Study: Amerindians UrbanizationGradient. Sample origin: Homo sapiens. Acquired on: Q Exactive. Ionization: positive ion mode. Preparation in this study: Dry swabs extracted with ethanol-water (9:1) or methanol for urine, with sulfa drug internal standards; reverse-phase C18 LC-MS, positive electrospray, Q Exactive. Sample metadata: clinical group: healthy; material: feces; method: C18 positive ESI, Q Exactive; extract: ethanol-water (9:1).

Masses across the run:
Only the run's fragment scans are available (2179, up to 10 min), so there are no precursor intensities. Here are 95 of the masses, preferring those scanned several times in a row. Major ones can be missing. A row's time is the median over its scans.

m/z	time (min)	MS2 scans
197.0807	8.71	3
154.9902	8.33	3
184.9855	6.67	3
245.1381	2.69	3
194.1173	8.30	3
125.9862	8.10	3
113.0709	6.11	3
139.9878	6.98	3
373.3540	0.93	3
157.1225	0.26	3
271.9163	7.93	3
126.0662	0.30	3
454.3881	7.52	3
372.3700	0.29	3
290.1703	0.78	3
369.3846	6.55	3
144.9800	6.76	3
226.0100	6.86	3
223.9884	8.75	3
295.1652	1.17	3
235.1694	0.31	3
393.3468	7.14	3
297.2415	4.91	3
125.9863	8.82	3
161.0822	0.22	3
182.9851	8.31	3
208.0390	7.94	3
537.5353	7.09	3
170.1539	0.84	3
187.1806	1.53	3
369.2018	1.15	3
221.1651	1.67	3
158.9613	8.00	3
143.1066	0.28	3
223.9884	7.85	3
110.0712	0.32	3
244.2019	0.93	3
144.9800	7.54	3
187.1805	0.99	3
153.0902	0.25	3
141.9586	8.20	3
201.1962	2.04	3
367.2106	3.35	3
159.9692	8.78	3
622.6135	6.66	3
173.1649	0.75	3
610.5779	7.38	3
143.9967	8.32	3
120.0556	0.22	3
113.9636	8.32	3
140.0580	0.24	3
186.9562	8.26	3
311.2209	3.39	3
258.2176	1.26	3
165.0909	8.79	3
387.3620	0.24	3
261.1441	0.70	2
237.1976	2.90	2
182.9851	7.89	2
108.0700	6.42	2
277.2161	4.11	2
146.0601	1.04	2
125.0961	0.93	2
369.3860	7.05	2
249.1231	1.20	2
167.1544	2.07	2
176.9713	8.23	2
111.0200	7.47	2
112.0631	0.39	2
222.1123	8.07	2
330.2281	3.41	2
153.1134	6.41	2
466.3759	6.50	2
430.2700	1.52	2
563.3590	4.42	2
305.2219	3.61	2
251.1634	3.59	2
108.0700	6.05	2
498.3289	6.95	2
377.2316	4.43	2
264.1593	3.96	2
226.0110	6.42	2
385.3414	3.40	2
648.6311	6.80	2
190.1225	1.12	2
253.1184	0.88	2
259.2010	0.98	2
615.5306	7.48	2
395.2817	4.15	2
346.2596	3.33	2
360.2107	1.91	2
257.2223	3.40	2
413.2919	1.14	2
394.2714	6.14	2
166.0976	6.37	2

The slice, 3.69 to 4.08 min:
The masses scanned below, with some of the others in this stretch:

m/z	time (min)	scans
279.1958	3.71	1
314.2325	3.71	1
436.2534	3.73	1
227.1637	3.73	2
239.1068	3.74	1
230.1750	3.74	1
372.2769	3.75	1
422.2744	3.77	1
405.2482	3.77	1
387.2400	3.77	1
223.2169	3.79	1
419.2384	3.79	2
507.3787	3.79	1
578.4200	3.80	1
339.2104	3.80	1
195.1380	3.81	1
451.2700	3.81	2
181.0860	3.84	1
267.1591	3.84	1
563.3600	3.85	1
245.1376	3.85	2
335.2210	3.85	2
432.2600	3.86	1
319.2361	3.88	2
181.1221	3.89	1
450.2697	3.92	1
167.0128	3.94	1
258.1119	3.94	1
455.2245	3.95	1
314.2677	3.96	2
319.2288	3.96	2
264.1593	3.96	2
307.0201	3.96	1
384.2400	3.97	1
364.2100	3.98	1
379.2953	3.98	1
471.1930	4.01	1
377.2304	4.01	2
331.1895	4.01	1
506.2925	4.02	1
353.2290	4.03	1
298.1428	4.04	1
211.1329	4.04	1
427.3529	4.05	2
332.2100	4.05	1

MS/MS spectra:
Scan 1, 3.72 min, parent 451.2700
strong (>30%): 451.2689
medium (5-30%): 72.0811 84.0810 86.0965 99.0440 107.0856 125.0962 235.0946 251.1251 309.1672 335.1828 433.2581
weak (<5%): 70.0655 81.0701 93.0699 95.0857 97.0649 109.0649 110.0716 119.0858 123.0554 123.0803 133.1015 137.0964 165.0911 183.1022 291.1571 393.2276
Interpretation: Low-mass fragments fit 137.0964 C9H13O+, 133.1015 C10H13+, 119.0858 C9H11+, 107.0856 C8H11+, 95.0857 C7H11+, 93.0699 C7H9+, 86.0965 C5H12N+, 84.0810 C5H10N+, 81.0701 C6H9+, 72.0811 C4H10N+, 70.0655 C4H8N+.

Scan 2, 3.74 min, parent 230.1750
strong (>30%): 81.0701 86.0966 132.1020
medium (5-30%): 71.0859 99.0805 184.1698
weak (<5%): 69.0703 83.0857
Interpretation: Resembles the [M+H]+ spectrum of Leu-C7:0 (CCCCCCC(=O)NC(CC(C)C)C(=O)O, m/z 244.1907); the precursor differs by -CH2. Formula C12H23NO3, [M+H]+. Probably one CH2 fewer (demethylated form or lower homolog); the site is not known.
Annotated peaks: 69.0703 C5H9+; 71.0859 C5H11+; 81.0701 C6H9+; 86.0966 C5H12N+; 99.0805 C6H11O+; 132.1020 C6H14NO2+ (C6H10O lost); 184.1698 C11H22NO+ (CH2O2 lost)

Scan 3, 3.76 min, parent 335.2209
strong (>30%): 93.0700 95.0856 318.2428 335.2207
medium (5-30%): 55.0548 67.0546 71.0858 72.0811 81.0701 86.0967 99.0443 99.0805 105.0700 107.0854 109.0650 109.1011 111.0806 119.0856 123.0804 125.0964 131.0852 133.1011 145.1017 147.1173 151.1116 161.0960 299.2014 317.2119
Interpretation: Losses from the precursor: H2O to 317.2119, 2 H2O to 299.2014. Low-mass fragments fit 147.1173 C11H15+, 145.1017 C11H13+, 133.1011 C10H13+, 131.0852 C10H11+, 125.0964 C8H13O+, 119.0856 C9H11+, 109.1011 C8H13+, 109.0650 C7H9O+, 107.0854 C8H11+, 105.0700 C8H9+, 99.0443 C5H7O2+, 95.0856 C7H11+, 93.0700 C7H9+, 86.0967 C5H12N+, 81.0701 C6H9+, 72.0811 C4H10N+, 71.0858 C5H11+, 67.0546 C5H7+, 55.0548 C4H7+.

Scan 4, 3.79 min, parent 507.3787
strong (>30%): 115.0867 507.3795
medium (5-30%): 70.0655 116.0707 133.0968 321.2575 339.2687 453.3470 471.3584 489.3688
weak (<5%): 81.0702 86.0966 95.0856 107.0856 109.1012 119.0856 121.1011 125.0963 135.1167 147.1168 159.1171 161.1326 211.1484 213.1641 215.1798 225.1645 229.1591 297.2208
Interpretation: C29H51N2O5+; most likely C29H50N2O5 as [M+H]+. No structure assigned. Estimated probability 0.97. Class: Steroids and steroid derivatives.
Annotated peaks: 70.0655 C4H8N+; 115.0867 C5H11N2O+; 116.0707 C5H10NO2+; 133.0968 C5H13N2O2+; 453.3470 C29H45N2O2+ (3 H2O lost); 471.3584 C29H47N2O3+ (2 H2O lost); 489.3688 C29H49N2O4+ (H2O lost); 507.3795 C29H51N2O5+ (precursor)
Structure candidates for C29H50N2O5 [M+H]+, most likely first: Ornithine-DCA, CC(CCC(=O)NC(CCCN)C(=O)O)C1CCC2C3CCC4CC(O)CCC4(C)C3CC(O)C12C (in silico) 0.09; CC(CCC(=O)NCCCC(N)C(=O)O)C1CCC2C3C(O)CC4CC(O)CCC4(C)C3CCC12C (in silico) 0.03; CC(CCC(=O)NCCCC(N)C(=O)O)C1CCC2C3CC(O)C4CC(O)CCC4(C)C3CCC12C (in silico) 0.03; not listed 0.85

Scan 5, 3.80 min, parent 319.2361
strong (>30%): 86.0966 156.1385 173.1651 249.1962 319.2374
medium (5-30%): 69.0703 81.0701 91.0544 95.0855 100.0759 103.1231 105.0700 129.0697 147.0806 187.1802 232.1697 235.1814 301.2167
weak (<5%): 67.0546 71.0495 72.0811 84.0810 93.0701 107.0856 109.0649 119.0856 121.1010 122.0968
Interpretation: Low-mass fragments fit 129.0697 C10H9+, 105.0700 C8H9+, 103.1231 C5H15N2+, 100.0759 C5H10NO+, 95.0855 C7H11+, 91.0544 C7H7+, 86.0966 C5H12N+, 81.0701 C6H9+, 69.0703 C5H9+. Tentative formulas, best first: C19H31N2O2+, score 0.17.

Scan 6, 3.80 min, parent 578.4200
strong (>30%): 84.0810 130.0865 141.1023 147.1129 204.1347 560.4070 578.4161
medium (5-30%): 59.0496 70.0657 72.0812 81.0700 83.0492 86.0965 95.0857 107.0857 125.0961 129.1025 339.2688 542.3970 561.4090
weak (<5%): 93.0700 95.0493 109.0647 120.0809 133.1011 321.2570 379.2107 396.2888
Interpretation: C32H56N3O6+; most likely C32H55N3O6 as [M+H]+. No structure assigned. Estimated probability 0.96. Class: Steroids and steroid derivatives.
Annotated peaks: 59.0496 C3H7O+; 70.0657 C4H8N+; 72.0812 C4H10N+; 81.0700 C6H9+; 83.0492 C5H7O+; 84.0810 C5H10N+; 86.0965 C5H12N+; 95.0857 C7H11+; 107.0857 C8H11+; 125.0961 C8H13O+; 129.1025 C6H13N2O+; 130.0865 C6H12NO2+; 141.1023 C7H13N2O+; 147.1129 C6H15N2O2+; 204.1347 C8H18N3O3+; 339.2688 C24H35O+; 542.3970 C32H52N3O4+ (2 H2O lost); 560.4070 C32H54N3O5+ (H2O lost); 578.4161 C32H56N3O6+ (precursor)
Structure candidates for C32H55N3O6 [M+H]+, most likely first: CC(CCC(=O)NCC(=O)O)C1CCC2C3C(O)CC4CC(NC(CCCCN)C(=O)O)CCC4(C)C3CCC12C 0.10; CC(CCC(=O)NCC(=O)O)C1CCC2C3C(O)CC4CC(NCCCCC(N)C(=O)O)CCC4(C)C3CCC12C 0.06; CC(CCC(=O)NCC(=O)NC(CCCCN)C(=O)O)C1CCC2C3CC(O)C4CC(O)CCC4(C)C3CCC12C (in silico) 0.03; not listed 0.81

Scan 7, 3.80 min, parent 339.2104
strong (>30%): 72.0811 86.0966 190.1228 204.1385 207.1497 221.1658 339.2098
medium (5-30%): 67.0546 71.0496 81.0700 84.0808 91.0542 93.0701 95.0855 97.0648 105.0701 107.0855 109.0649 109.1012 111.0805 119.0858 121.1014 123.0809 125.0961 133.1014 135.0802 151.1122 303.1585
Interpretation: Low-mass fragments fit 151.1122 C10H15O+, 133.1014 C10H13+, 123.0809 C8H11O+, 119.0858 C9H11+, 109.1012 C8H13+, 107.0855 C8H11+, 105.0701 C8H9+, 95.0855 C7H11+, 93.0701 C7H9+, 91.0542 C7H7+, 86.0966 C5H12N+, 84.0808 C5H10N+, 81.0700 C6H9+, 72.0811 C4H10N+, 71.0496 C4H7O+, 67.0546 C5H7+. Tentative formulas, best first: C18H31N2O2S+, score 0.11.

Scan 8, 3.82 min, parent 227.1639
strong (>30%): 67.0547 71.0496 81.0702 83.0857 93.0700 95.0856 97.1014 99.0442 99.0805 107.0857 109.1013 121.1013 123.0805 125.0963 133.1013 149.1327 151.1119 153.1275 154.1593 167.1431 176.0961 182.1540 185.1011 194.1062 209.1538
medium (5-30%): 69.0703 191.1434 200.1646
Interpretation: Losses from the precursor: H2O to 209.1538, 2 H2O to 191.1434, C2H4O2 to 167.1431. Low-mass fragments fit 154.1593 C10H20N+, 149.1327 C11H17+, 109.1013 C8H13+, 107.0857 C8H11+, 97.1014 C7H13+, 95.0856 C7H11+, 93.0700 C7H9+, 83.0857 C6H11+, 81.0702 C6H9+, 71.0496 C4H7O+, 69.0703 C5H9+, 67.0547 C5H7+.

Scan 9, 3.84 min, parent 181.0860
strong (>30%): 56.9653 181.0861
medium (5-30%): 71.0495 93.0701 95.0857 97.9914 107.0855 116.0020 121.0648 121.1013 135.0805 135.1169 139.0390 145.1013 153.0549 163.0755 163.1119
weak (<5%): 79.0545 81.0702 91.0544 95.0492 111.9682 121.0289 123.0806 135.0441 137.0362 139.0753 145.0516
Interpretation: The ion is C10H13O3+. Estimated probability 1.00.
Annotated peaks: 71.0495 C4H7O+; 79.0545 C6H7+; 81.0702 C6H9+; 91.0544 C7H7+ (C3H6O3 lost); 93.0701 C7H9+ (C3H4O3 lost); 95.0492 C6H7O+ (C4H6O2 lost); 95.0857 C7H11+ (C3H2O3 lost); 107.0855 C8H11+ (C2H2O3 lost); 121.0289 C7H5O2+ (C3H8O lost); 121.0648 C8H9O+ (C2H4O2 lost); 123.0806 C8H11O+ (C2H2O2 lost); 135.0441 C8H7O2+ (C2H6O lost); 135.0805 C9H11O+ (CH2O2 lost); 139.0390 C7H7O3+ (C3H6 lost); 139.0753 C8H11O2+ (C2H2O lost); 153.0549 C8H9O3+ (C2H4 lost); 163.0755 C10H11O2+ (H2O lost); 181.0861 C10H13O3+ (precursor)
Structure candidates for C10H12O3 [M+H]+, most likely first: 1-(2,4-Dihydroxyphenyl)-1-butanone, CCCC(=O)c1ccc(O)cc1O 0.16; 4-hydroxy-6-pent-4-enylpyran-2-one, C=CCCCc1cc(O)cc(=O)o1 0.04; not listed 0.80

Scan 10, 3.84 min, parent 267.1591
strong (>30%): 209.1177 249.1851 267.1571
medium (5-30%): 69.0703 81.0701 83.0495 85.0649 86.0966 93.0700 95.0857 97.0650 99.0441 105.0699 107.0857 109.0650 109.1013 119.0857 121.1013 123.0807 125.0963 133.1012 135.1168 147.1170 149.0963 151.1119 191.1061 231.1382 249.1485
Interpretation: Losses from the precursor: H2O to 249.1485, 2 H2O to 231.1382, C5H8O4 to 135.1168. Low-mass fragments fit 147.1170 C11H15+, 135.1168 C10H15+, 133.1012 C10H13+, 119.0857 C9H11+, 109.1013 C8H13+, 107.0857 C8H11+, 105.0699 C8H9+, 95.0857 C7H11+, 93.0700 C7H9+, 86.0966 C5H12N+, 83.0495 C5H7O+, 81.0701 C6H9+, 69.0703 C5H9+.

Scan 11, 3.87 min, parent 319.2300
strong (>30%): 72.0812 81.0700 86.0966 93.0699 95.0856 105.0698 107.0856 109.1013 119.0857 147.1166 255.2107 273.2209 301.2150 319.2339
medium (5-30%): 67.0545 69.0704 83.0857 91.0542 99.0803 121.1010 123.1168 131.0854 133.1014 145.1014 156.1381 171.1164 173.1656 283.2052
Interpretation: Low-mass fragments fit 119.0857 C9H11+, 109.1013 C8H13+, 107.0856 C8H11+, 105.0698 C8H9+, 95.0856 C7H11+, 93.0699 C7H9+, 91.0542 C7H7+, 86.0966 C5H12N+, 83.0857 C6H11+, 81.0700 C6H9+, 72.0812 C4H10N+, 69.0704 C5H9+, 67.0545 C5H7+.

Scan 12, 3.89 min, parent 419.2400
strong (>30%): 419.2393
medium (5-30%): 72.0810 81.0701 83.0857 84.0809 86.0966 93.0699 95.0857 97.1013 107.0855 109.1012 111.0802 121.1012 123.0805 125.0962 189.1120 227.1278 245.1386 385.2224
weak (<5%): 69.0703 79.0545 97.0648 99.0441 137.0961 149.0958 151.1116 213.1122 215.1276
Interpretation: Low-mass fragments fit 109.1012 C8H13+, 107.0855 C8H11+, 97.1013 C7H13+, 95.0857 C7H11+, 93.0699 C7H9+, 86.0966 C5H12N+, 84.0809 C5H10N+, 83.0857 C6H11+, 81.0701 C6H9+, 79.0545 C6H7+, 72.0810 C4H10N+, 69.0703 C5H9+.

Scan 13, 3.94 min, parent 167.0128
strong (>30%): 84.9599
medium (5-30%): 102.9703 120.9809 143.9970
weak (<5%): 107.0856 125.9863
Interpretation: Likely inorganic or metal-containing ion. Estimated probability 0.80.

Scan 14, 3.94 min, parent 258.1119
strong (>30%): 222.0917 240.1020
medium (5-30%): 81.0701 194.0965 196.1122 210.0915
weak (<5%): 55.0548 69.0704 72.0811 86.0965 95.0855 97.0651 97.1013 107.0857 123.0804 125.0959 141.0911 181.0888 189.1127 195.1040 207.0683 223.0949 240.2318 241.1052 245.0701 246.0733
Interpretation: Formula C15H15NO3, ion [M+H]+. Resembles 3-Hydroxymethylmefenamic acid (Cc1c(CO)cccc1Nc1ccccc1C(=O)O) but not peak for peak; possibly an isomer.
Annotated peaks: 194.0965 C14H12N+ (CH2O2 + H2O lost); 196.1122 C14H14N+ (CH2O3 lost); 210.0915 C14H12NO+ (CH4O2 lost); 222.0917 C15H12NO+ (2 H2O lost); 240.1020 C15H14NO2+ (H2O lost)

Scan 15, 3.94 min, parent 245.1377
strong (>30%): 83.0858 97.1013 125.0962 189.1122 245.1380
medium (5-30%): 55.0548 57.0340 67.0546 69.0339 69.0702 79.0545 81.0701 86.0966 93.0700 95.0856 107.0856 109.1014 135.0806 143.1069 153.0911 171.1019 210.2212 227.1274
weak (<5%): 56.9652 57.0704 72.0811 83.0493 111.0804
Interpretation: The ion is C12H21O5+. Estimated probability 1.00.
Annotated peaks: 55.0548 C4H7+; 57.0340 C3H5O+; 67.0546 C5H7+; 69.0339 C4H5O+; 69.0702 C5H9+; 79.0545 C6H7+; 81.0701 C6H9+; 83.0493 C5H7O+; 83.0858 C6H11+; 93.0700 C7H9+; 95.0856 C7H11+; 97.1013 C7H13+; 107.0856 C8H11+; 109.1014 C8H13+; 125.0962 C8H13O+; 135.0806 C9H11O+; 143.1069 C8H15O2+; 153.0911 C9H13O2+ (C3H8O3 lost); 171.1019 C9H15O3+ (C3H6O2 lost); 189.1122 C9H17O4+ (C3H4O lost); 227.1274 C12H19O4+ (H2O lost); 245.1380 C12H21O5+ (precursor)

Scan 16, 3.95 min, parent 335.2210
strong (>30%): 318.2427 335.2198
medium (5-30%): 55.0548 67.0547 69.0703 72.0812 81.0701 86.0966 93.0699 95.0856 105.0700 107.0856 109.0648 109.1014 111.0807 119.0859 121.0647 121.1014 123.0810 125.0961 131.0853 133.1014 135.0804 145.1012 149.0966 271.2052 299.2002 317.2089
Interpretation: Losses from the precursor: 2 H2O to 299.2002, CH2O2 + H2O to 271.2052. Low-mass fragments fit 149.0966 C10H13O+, 145.1012 C11H13+, 133.1014 C10H13+, 131.0853 C10H11+, 123.0810 C8H11O+, 119.0859 C9H11+, 111.0807 C7H11O+, 109.1014 C8H13+, 107.0856 C8H11+, 105.0700 C8H9+, 95.0856 C7H11+, 93.0699 C7H9+, 86.0966 C5H12N+, 81.0701 C6H9+, 72.0812 C4H10N+, 69.0703 C5H9+, 67.0547 C5H7+, 55.0548 C4H7+.

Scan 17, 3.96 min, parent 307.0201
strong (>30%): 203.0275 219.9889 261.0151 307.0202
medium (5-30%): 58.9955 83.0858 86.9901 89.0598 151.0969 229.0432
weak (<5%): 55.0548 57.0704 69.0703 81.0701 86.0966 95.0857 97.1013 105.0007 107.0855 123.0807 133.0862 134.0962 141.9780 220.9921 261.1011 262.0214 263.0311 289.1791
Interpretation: [M+H]+ of C13H10N2O3S2; best candidate, uncertain: O=C(O)C1CSC(c2csc(-c3ccccc3O)n2)=N1. Estimated probability 0.52. Class: Carboxylic acids and derivatives.
Annotated peaks: 58.9955 C2H3S+; 86.9901 C3H3OS+; 105.0007 C3H5O2S+; 141.9780 C5H4NS2+; 203.0275 C10H7N2OS+; 219.9889 C10H6NOS2+ (C3H5NO2 lost); 229.0432 C12H9N2OS+ (CH2O2S lost); 261.0151 C12H9N2OS2+ (CH2O2 lost); 263.0311 C12H11N2OS2+ (CO2 lost); 307.0202 C13H11N2O3S2+ (precursor)
Structure candidates for C13H10N2O3S2 [M+H]+, most likely first: O=C(O)C1CSC(c2csc(-c3ccccc3O)n2)=N1 0.52; C=COc1ccc2nc(C3=NC(C(=O)O)CS3)sc2c1 0.06; O=C(O)C1CSC(C=Cc2nc3ccc(O)cc3s2)=N1 0.03; not listed 0.39

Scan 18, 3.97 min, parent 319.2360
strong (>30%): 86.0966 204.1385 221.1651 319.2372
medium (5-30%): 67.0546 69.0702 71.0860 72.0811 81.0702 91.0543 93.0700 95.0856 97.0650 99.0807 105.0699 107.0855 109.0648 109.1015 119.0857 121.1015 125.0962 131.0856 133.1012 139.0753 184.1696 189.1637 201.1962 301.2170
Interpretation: Low-mass fragments fit 119.0857 C9H11+, 109.1015 C8H13+, 107.0855 C8H11+, 105.0699 C8H9+, 99.0807 C6H11O+, 97.0650 C6H9O+, 95.0856 C7H11+, 93.0700 C7H9+, 91.0543 C7H7+, 86.0966 C5H12N+, 81.0702 C6H9+, 72.0811 C4H10N+, 71.0860 C5H11+, 69.0702 C5H9+, 67.0546 C5H7+. Tentative formulas, best first: C19H31N2O2+, score 0.15.

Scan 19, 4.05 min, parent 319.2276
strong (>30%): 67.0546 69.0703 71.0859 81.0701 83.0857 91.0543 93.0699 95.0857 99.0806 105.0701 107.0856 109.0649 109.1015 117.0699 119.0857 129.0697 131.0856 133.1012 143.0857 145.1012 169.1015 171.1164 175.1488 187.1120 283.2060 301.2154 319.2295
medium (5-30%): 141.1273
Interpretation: Losses from the precursor: 2 H2O to 283.2060. Low-mass fragments fit 171.1164 C13H15+, 145.1012 C11H13+, 143.0857 C11H11+, 133.1012 C10H13+, 131.0856 C10H11+, 129.0697 C10H9+, 119.0857 C9H11+, 117.0699 C9H9+, 109.1015 C8H13+, 107.0856 C8H11+, 105.0701 C8H9+, 95.0857 C7H11+, 93.0699 C7H9+, 91.0543 C7H7+, 83.0857 C6H11+, 81.0701 C6H9+, 71.0859 C5H11+, 69.0703 C5H9+, 67.0546 C5H7+.

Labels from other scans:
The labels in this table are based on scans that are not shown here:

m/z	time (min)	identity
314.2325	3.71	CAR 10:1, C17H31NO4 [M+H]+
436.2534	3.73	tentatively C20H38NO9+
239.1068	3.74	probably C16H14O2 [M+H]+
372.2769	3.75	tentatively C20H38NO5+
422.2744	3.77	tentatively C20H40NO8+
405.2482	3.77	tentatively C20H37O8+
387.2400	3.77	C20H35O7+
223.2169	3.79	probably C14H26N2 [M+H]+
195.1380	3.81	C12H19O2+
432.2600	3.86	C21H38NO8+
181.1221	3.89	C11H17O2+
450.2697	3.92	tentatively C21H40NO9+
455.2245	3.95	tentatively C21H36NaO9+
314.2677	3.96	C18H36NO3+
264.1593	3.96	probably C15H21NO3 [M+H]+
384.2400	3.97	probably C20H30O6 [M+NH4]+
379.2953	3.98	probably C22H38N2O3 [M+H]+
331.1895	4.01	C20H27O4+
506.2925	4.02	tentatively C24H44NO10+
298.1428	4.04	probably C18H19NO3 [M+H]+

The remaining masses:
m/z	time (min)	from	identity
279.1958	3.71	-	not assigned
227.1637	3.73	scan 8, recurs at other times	not assigned (perhaps background, or a peak's tail)
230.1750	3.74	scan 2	probably C12H23NO3 [M+H]+
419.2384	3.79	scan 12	not assigned
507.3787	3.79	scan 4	probably C29H50N2O5 [M+H]+
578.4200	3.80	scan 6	probably C32H55N3O6 [M+H]+
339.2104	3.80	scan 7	not assigned
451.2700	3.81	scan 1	not assigned
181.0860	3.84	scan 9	C10H13O3+
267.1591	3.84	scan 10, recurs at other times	not assigned (perhaps background, or a peak's tail)
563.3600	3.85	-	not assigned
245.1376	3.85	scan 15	C12H21O5+
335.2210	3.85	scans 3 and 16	not assigned
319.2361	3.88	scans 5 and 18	not assigned
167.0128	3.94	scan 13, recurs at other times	probably an inorganic or metal-containing ion (perhaps background, or a peak's tail)
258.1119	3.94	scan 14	tentatively 3-Hydroxymethylmefenamic acid or an isomer, C15H15NO3 [M+H]+
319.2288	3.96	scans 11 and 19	not assigned
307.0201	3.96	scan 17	tentatively O=C(O)C1CSC(c2csc(-c3ccccc3O)n2)=N1, C13H10N2O3S2 [M+H]+
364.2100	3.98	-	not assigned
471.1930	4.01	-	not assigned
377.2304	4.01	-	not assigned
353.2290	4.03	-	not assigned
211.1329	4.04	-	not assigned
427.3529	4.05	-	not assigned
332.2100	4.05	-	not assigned